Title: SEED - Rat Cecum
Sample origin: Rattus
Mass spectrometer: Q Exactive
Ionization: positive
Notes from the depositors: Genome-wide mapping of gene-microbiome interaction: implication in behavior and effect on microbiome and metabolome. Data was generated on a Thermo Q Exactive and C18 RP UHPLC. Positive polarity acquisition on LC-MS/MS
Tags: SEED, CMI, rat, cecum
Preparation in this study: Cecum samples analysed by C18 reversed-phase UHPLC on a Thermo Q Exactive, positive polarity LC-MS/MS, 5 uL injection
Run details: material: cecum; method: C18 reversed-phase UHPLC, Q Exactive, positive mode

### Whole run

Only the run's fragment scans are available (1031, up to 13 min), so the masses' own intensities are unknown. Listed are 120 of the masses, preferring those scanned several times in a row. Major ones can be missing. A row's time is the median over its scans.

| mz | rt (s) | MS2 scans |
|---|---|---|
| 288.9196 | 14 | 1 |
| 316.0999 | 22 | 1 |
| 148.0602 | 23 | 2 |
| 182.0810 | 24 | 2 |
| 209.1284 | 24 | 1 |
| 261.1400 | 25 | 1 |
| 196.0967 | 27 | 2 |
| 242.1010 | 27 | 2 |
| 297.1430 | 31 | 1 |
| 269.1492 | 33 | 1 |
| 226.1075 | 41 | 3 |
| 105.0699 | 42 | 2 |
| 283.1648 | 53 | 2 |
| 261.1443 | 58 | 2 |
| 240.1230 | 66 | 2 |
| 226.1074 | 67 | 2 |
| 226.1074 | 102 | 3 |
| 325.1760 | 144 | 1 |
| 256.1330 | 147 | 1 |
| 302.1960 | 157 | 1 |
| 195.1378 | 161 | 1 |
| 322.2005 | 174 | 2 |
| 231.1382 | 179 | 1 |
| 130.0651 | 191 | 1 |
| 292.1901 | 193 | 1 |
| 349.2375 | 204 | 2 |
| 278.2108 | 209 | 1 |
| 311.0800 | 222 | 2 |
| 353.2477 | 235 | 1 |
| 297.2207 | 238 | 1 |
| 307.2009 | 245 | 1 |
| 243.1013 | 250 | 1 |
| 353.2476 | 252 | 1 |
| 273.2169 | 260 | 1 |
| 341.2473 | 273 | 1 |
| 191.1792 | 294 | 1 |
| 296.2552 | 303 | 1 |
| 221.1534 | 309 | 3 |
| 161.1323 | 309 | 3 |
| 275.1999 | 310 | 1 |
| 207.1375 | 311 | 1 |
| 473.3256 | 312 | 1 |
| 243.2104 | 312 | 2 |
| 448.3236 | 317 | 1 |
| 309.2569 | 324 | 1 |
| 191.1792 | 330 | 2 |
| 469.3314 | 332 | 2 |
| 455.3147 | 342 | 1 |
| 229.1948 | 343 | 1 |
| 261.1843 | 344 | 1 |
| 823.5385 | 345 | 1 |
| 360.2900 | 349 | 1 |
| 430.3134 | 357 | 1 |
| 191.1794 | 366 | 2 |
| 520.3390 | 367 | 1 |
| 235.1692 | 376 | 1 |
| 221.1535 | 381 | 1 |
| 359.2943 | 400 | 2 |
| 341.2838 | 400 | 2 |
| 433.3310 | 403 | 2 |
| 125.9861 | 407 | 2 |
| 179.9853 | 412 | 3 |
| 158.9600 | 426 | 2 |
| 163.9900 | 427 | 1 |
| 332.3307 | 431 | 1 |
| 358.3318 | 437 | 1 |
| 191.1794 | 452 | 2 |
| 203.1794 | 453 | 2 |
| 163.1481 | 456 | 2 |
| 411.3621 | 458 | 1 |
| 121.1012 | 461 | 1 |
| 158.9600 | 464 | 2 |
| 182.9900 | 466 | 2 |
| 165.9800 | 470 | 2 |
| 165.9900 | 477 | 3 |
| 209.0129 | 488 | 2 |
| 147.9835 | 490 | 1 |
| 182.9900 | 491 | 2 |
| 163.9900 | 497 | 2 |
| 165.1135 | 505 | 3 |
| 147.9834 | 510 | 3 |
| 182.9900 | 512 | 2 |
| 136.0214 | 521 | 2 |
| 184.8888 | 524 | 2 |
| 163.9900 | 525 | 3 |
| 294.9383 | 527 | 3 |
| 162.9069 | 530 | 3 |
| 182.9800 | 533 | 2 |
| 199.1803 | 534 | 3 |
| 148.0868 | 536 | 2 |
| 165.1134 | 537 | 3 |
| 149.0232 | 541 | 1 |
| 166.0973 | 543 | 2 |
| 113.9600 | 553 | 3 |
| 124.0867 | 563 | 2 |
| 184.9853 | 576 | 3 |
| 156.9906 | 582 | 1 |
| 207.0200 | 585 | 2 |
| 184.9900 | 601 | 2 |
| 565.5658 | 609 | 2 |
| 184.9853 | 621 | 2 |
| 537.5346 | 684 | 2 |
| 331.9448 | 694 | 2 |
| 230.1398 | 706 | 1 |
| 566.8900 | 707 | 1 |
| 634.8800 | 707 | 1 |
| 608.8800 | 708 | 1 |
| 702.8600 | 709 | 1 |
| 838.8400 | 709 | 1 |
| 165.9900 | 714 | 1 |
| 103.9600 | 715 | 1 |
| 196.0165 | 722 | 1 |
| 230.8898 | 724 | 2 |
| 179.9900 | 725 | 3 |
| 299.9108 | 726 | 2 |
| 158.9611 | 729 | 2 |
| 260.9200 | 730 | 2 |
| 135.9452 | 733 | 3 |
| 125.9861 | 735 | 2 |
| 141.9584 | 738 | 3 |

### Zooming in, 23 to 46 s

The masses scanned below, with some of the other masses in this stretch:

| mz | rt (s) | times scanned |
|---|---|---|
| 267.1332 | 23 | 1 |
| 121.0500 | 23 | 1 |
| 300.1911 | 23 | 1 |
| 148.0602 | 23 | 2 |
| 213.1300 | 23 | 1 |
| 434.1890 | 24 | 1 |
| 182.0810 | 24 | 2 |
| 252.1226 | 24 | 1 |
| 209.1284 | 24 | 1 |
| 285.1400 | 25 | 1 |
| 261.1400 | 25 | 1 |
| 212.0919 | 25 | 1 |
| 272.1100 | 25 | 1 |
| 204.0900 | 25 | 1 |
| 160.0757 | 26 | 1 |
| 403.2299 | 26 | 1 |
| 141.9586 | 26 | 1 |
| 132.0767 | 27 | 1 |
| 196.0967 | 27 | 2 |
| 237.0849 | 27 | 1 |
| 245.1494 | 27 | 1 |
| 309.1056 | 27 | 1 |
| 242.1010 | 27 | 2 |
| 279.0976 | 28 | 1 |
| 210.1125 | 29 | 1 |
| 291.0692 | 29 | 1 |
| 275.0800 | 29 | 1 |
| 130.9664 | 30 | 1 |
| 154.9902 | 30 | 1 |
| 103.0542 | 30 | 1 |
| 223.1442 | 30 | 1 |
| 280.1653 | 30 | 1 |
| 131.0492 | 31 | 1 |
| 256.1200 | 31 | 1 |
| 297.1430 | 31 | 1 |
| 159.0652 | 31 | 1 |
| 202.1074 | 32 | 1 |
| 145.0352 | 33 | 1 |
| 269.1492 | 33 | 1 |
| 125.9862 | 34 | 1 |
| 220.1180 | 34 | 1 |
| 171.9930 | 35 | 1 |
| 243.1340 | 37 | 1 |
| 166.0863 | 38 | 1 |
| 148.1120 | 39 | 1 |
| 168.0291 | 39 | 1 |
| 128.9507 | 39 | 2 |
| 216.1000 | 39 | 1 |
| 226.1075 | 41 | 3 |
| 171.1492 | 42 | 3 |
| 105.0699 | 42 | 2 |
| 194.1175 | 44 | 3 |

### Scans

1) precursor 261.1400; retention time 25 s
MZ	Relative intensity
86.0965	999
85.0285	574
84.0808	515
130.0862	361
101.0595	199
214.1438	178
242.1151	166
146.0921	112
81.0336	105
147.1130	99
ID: Fragments with one fitting formula: 147.1130 C6H15N2O2+, 86.0965 C5H12N+, 84.0808 C5H10N+. Possible markers: 86.0965 (leucine or isoleucine immonium), 84.0808 (lysine or pipecolate immonium). Formula: undetermined. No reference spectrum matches.

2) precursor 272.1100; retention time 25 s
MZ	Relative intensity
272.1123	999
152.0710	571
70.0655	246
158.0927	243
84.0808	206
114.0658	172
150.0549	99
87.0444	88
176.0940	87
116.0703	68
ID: Fragments with one fitting formula: 116.0703 C5H10NO2+, 114.0658 C4H8N3O+, 87.0444 C4H7O2+, 84.0808 C5H10N+, 70.0655 C4H8N+. Possible markers: 84.0808 (lysine or pipecolate immonium), 70.0655 (proline immonium). Formula: undetermined. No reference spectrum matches.

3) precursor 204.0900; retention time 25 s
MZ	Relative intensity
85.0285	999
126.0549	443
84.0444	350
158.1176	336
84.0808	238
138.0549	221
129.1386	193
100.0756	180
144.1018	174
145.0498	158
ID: Fragments with one fitting formula: 138.0549 C7H8NO2+, 100.0756 C5H10NO+, 84.0808 C5H10N+, 84.0444 C4H6NO+. Possible markers: 84.0808 (lysine or pipecolate immonium), 84.0444 (glutamate or glutamine fragment). Formula: undetermined. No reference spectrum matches.

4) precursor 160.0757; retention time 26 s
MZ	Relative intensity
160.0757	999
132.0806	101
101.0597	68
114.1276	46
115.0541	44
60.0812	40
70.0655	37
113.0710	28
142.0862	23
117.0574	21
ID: Precursor loses CO to 132.0806, CH3NO to 115.0541. Fragment formulas: 132.0806 C9H10N+, 115.0541 C9H7+. Ion C10H10NO+, likely [M+H]+ of C10H9NO; structure open.

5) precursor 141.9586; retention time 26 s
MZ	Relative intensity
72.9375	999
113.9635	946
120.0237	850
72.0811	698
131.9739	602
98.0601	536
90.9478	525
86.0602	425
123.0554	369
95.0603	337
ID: Probably not a sample metabolite as such: iron adduct ion, FeC3H4NO2+. A better scan would help confirm this.

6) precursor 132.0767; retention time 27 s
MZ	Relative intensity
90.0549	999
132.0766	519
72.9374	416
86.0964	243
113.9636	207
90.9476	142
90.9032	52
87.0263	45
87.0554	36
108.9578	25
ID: [M+H]+ of C4H9N3O2, probably Creatine, CN(CC(=O)O)C(=N)N.

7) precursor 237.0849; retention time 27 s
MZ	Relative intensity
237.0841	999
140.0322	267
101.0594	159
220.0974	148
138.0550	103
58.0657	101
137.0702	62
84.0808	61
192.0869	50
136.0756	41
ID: Assigned ions: 140.0322 C4H7NNaO3+, 138.0550 C7H8NO2+, 137.0702 C7H9N2O+, 101.0594 C5H9O2+, 84.0808 C5H10N+, 58.0657 C3H8N+. Best ion formula, uncertain: C9H14N2NaO4+. Class: Carboxylic acids and derivatives.

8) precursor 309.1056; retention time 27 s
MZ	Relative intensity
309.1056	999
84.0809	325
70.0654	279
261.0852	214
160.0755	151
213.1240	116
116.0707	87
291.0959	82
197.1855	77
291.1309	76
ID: Precursor loses H2O to 291.0959. Best ion formula, uncertain: C12H18N2NaO6+. This ion alone may not settle the call.

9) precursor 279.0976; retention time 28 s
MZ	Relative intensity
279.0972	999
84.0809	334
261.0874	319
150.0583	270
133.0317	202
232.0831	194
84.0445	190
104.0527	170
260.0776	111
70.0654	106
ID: Precursor loses H2O to 261.0874. Best ion formula, uncertain: C13H15N2O5+. This ion alone may not settle the call.

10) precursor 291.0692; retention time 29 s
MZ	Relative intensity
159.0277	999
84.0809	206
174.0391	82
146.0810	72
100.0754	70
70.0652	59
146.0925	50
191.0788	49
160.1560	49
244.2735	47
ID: Precursor loses C5H8O4 to 159.0277. Fragment formulas: 174.0391 C6H8NO5+, 159.0277 C5H4N4NaO+, 84.0809 C5H10N+. [M+Na]+ of C10H12N4O5, probably Inosine, O=c1nc[nH]c2c1ncn2C1OC(CO)C(O)C1O. Class: Purine nucleosides.
Possible structures for C10H12N4O5 [M+Na]+ (probability): Inosine, O=c1nc[nH]c2c1ncn2C1OC(CO)C(O)C1O, p=77%; other, p=23%

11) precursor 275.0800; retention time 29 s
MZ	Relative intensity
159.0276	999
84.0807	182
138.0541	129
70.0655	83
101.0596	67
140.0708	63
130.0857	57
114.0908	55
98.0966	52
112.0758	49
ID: Fragments with one fitting formula: 140.0708 C7H10NO2+, 101.0596 C5H9O2+, 98.0966 C6H12N+, 84.0807 C5H10N+, 70.0655 C4H8N+. Possible markers: 84.0807 (lysine or pipecolate immonium). Formula: undetermined. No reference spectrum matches.

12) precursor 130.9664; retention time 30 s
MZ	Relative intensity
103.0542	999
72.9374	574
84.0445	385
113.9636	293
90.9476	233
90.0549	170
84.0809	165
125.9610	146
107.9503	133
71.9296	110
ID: Probably not a sample metabolite as such: iron adduct ion, FeC2H5NO2+.

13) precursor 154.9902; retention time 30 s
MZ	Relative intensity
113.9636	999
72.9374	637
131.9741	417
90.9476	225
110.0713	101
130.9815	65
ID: Likely inorganic or metal-containing ion.

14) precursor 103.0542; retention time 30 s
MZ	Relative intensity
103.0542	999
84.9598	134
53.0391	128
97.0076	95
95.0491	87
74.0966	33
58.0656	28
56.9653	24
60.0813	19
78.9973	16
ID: Composition C8H7+; not identified further. A better scan would help confirm this.

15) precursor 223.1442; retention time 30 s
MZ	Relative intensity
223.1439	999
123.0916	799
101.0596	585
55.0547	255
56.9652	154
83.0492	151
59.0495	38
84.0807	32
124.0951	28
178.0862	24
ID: Fragment formulas: 123.0916 C7H11N2+, 101.0596 C5H9O2+. Best ion formula, uncertain: C12H19N2O2+.

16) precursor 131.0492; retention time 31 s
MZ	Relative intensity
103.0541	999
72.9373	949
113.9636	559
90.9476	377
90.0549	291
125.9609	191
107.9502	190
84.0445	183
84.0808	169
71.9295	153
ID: Precursor loses CO to 103.0541. Fragments with one fitting formula: 103.0541 C8H7+, 84.0808 C5H10N+. Possible markers: 84.0808 (lysine or pipecolate immonium). Formula: undetermined. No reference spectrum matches.

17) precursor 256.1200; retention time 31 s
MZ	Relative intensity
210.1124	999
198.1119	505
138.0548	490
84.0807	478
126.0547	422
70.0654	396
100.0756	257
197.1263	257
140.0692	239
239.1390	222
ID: Fragments with one fitting formula: 100.0756 C5H10NO+, 84.0807 C5H10N+, 70.0654 C4H8N+. Possible markers: 84.0807 (lysine or pipecolate immonium), 70.0654 (proline immonium). Formula: undetermined. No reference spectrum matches.

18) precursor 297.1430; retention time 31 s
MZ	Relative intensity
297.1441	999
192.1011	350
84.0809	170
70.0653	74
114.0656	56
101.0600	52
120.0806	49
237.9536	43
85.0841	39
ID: Best ion formula, uncertain: C14H21N2O5+. A better scan would help confirm this.
Possible structures for C14H20N2O5 [M+H]+ (probability): CC(=O)NC(CCCCn1cc(O)c(=O)cc1C)C(=O)O (in silico), p=8%; CC(=O)NC(CCCCn1ccc(=O)c(O)c1C)C(=O)O (in silico), p=3%; CC(=O)NC(CCCCNCC(=O)c1ccco1)C(=O)O (in silico), p=3%; other, p=86%

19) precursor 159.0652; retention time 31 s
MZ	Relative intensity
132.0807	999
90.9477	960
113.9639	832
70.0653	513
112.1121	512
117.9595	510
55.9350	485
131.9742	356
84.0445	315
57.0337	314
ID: Likely inorganic or metal-containing ion. A better scan would help confirm this.

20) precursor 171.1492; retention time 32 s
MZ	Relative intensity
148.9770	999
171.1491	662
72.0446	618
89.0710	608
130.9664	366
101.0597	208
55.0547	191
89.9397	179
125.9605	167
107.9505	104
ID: Fragments: 89.0710 C3H9N2O+, 72.0446 C3H6NO+, 55.0547 C4H7+. Best ion formula, uncertain: C9H19N2O+.

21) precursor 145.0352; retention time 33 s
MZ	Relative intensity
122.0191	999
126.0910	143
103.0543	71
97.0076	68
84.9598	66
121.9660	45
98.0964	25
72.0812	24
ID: Formula: undetermined. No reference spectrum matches.

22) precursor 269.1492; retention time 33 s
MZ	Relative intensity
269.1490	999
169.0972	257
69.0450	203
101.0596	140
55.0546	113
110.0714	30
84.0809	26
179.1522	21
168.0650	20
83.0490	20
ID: Best ion formula, uncertain: C13H21N2O4+. This ion alone may not settle the call.

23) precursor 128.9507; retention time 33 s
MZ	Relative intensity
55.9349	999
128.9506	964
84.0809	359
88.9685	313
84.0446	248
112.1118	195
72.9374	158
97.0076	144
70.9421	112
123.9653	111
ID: Likely inorganic or metal-containing ion.

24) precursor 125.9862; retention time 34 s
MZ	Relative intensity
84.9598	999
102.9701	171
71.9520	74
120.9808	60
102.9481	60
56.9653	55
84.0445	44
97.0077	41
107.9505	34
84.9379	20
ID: Probably not a sample metabolite as such: calcium adduct ion, CaC3H4NO2+.

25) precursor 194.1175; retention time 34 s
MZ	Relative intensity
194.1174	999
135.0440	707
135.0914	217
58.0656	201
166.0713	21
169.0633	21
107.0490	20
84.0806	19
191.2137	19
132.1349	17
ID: Precursor loses C3H9N to 135.0440. Peaks explained: 135.0440 C8H7O2+, 58.0656 C3H8N+. [M]+ of C11H16NO2; best candidate, uncertain: (4-carboxyphenyl)methyl-trimethylazanium, C[N+](C)(C)Cc1ccc(C(=O)O)cc1.
Possible structures for C11H16NO2 [M]+ (probability): (4-carboxyphenyl)methyl-trimethylazanium, C[N+](C)(C)Cc1ccc(C(=O)O)cc1, p=55%; (3-carboxyphenyl)methyl-trimethylazanium, C[N+](C)(C)Cc1cccc(C(=O)O)c1, p=6%; other, p=39%

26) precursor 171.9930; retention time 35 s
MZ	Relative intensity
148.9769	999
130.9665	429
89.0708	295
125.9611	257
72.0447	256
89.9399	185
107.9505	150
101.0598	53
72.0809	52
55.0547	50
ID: Likely inorganic or metal-containing ion.

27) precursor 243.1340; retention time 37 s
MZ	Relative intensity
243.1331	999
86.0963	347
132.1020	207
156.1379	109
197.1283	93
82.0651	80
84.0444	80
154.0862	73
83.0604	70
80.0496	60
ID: Precursor loses CH2O2 to 197.1283. Composition C11H19N2O4+; not identified further. Class: Carboxylic acids and derivatives. A better scan would help confirm this.

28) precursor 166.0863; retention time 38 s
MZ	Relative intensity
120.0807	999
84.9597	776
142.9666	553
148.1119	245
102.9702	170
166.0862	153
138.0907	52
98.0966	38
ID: Precursor loses CH2O2 to 120.0807. Peaks explained: 138.0907 C8H12NO+, 120.0807 C8H10N+. [M+H]+ of C9H11NO2, probably Phenylalanine, NC(Cc1ccccc1)C(=O)O. Much of the strong signal is not assigned to this ion.

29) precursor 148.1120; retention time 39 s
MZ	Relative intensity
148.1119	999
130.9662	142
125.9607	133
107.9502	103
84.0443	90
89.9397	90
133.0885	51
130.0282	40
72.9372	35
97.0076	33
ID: Best ion formula, uncertain: C10H14N+. This ion alone may not settle the call.

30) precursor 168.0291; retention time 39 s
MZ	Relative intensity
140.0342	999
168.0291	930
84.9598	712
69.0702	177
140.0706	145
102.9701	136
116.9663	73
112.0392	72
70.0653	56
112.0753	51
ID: Precursor loses CO to 140.0342. Fragment formulas: 140.0342 C6H6NO3+, 112.0392 C5H6NO2+. Tentatively 2,6-Pyridinedicarboxylic acid, O=C(O)c1cccc(C(=O)O)n1 or a related isomer (C7H5NO4, [M+H]+).

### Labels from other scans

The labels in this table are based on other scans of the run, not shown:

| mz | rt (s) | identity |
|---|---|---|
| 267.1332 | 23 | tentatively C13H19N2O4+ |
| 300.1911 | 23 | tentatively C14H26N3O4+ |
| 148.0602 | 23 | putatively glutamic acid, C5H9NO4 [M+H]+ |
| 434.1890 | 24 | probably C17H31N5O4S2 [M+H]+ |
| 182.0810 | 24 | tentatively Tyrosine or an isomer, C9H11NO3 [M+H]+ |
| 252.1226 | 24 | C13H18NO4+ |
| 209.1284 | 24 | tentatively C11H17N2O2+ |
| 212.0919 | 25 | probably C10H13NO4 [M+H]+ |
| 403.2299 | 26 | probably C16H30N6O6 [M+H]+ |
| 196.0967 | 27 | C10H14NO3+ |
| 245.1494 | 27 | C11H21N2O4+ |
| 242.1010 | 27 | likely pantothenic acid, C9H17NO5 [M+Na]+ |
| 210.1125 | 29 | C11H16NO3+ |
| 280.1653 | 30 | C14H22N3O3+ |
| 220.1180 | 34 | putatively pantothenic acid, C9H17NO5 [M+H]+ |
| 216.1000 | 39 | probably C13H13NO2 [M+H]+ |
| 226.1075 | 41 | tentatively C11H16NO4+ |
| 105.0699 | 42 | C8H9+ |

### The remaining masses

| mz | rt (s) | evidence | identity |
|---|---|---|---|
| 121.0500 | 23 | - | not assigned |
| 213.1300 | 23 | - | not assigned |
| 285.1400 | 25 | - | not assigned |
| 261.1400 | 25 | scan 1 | not assigned |
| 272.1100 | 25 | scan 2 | not assigned |
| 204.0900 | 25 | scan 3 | not assigned |
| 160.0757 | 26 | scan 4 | probably C10H9NO [M+H]+ |
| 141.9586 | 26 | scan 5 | probably an iron adduct ion |
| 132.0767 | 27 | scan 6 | likely Creatine, C4H9N3O2 [M+H]+ |
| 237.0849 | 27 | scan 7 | tentatively C9H14N2NaO4+ |
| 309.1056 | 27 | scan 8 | tentatively C12H18N2NaO6+ |
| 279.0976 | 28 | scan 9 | tentatively C13H15N2O5+ |
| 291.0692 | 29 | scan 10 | likely Inosine, C10H12N4O5 [M+Na]+ |
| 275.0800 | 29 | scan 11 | not assigned |
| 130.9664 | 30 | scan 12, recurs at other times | probably an iron adduct ion (perhaps background, or a peak's tail) |
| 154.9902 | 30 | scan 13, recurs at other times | probably an inorganic or metal-containing ion (perhaps background, or a peak's tail) |
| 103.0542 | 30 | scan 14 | probably C8H7+ |
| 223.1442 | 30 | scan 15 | tentatively C12H19N2O2+ |
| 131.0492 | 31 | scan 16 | not assigned |
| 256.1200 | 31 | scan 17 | not assigned |
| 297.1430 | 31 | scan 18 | tentatively C14H21N2O5+ |
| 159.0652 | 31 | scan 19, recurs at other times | probably an inorganic or metal-containing ion (perhaps background, or a peak's tail) |
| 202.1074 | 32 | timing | probably [M+H-H2O]+ of the molecule that gives 220.1180 (putatively pantothenic acid) |
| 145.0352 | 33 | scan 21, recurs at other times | not assigned (perhaps background, or a peak's tail) |
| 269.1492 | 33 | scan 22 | tentatively C13H21N2O4+ |
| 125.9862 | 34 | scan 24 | probably a calcium adduct ion |
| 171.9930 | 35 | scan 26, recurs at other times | probably an inorganic or metal-containing ion (perhaps background, or a peak's tail) |
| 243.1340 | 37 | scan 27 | probably C11H19N2O4+ |
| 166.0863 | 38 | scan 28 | likely Phenylalanine, C9H11NO2 [M+H]+ (the spectrum may be mixed) |
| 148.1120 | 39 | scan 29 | tentatively C10H14N+ |
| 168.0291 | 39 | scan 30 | tentatively 2,6-Pyridinedicarboxylic acid or an isomer, C7H5NO4 [M+H]+ |
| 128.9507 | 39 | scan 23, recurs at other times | probably an inorganic or metal-containing ion (perhaps background, or a peak's tail) |
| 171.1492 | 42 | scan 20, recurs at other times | tentatively C9H19N2O+ (perhaps background, or a peak's tail) |
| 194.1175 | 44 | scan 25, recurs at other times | tentatively (4-carboxyphenyl)methyl-trimethylazanium, C11H16NO2 [M]+, usually a lab contaminant (perhaps background, or a peak's tail) |

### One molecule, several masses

- At 34 s, 2 masses probably come from one molecule, putatively pantothenic acid (C9H17NO5): 220.1180 [M+H]+ and 202.1074 [M+H-H2O]+.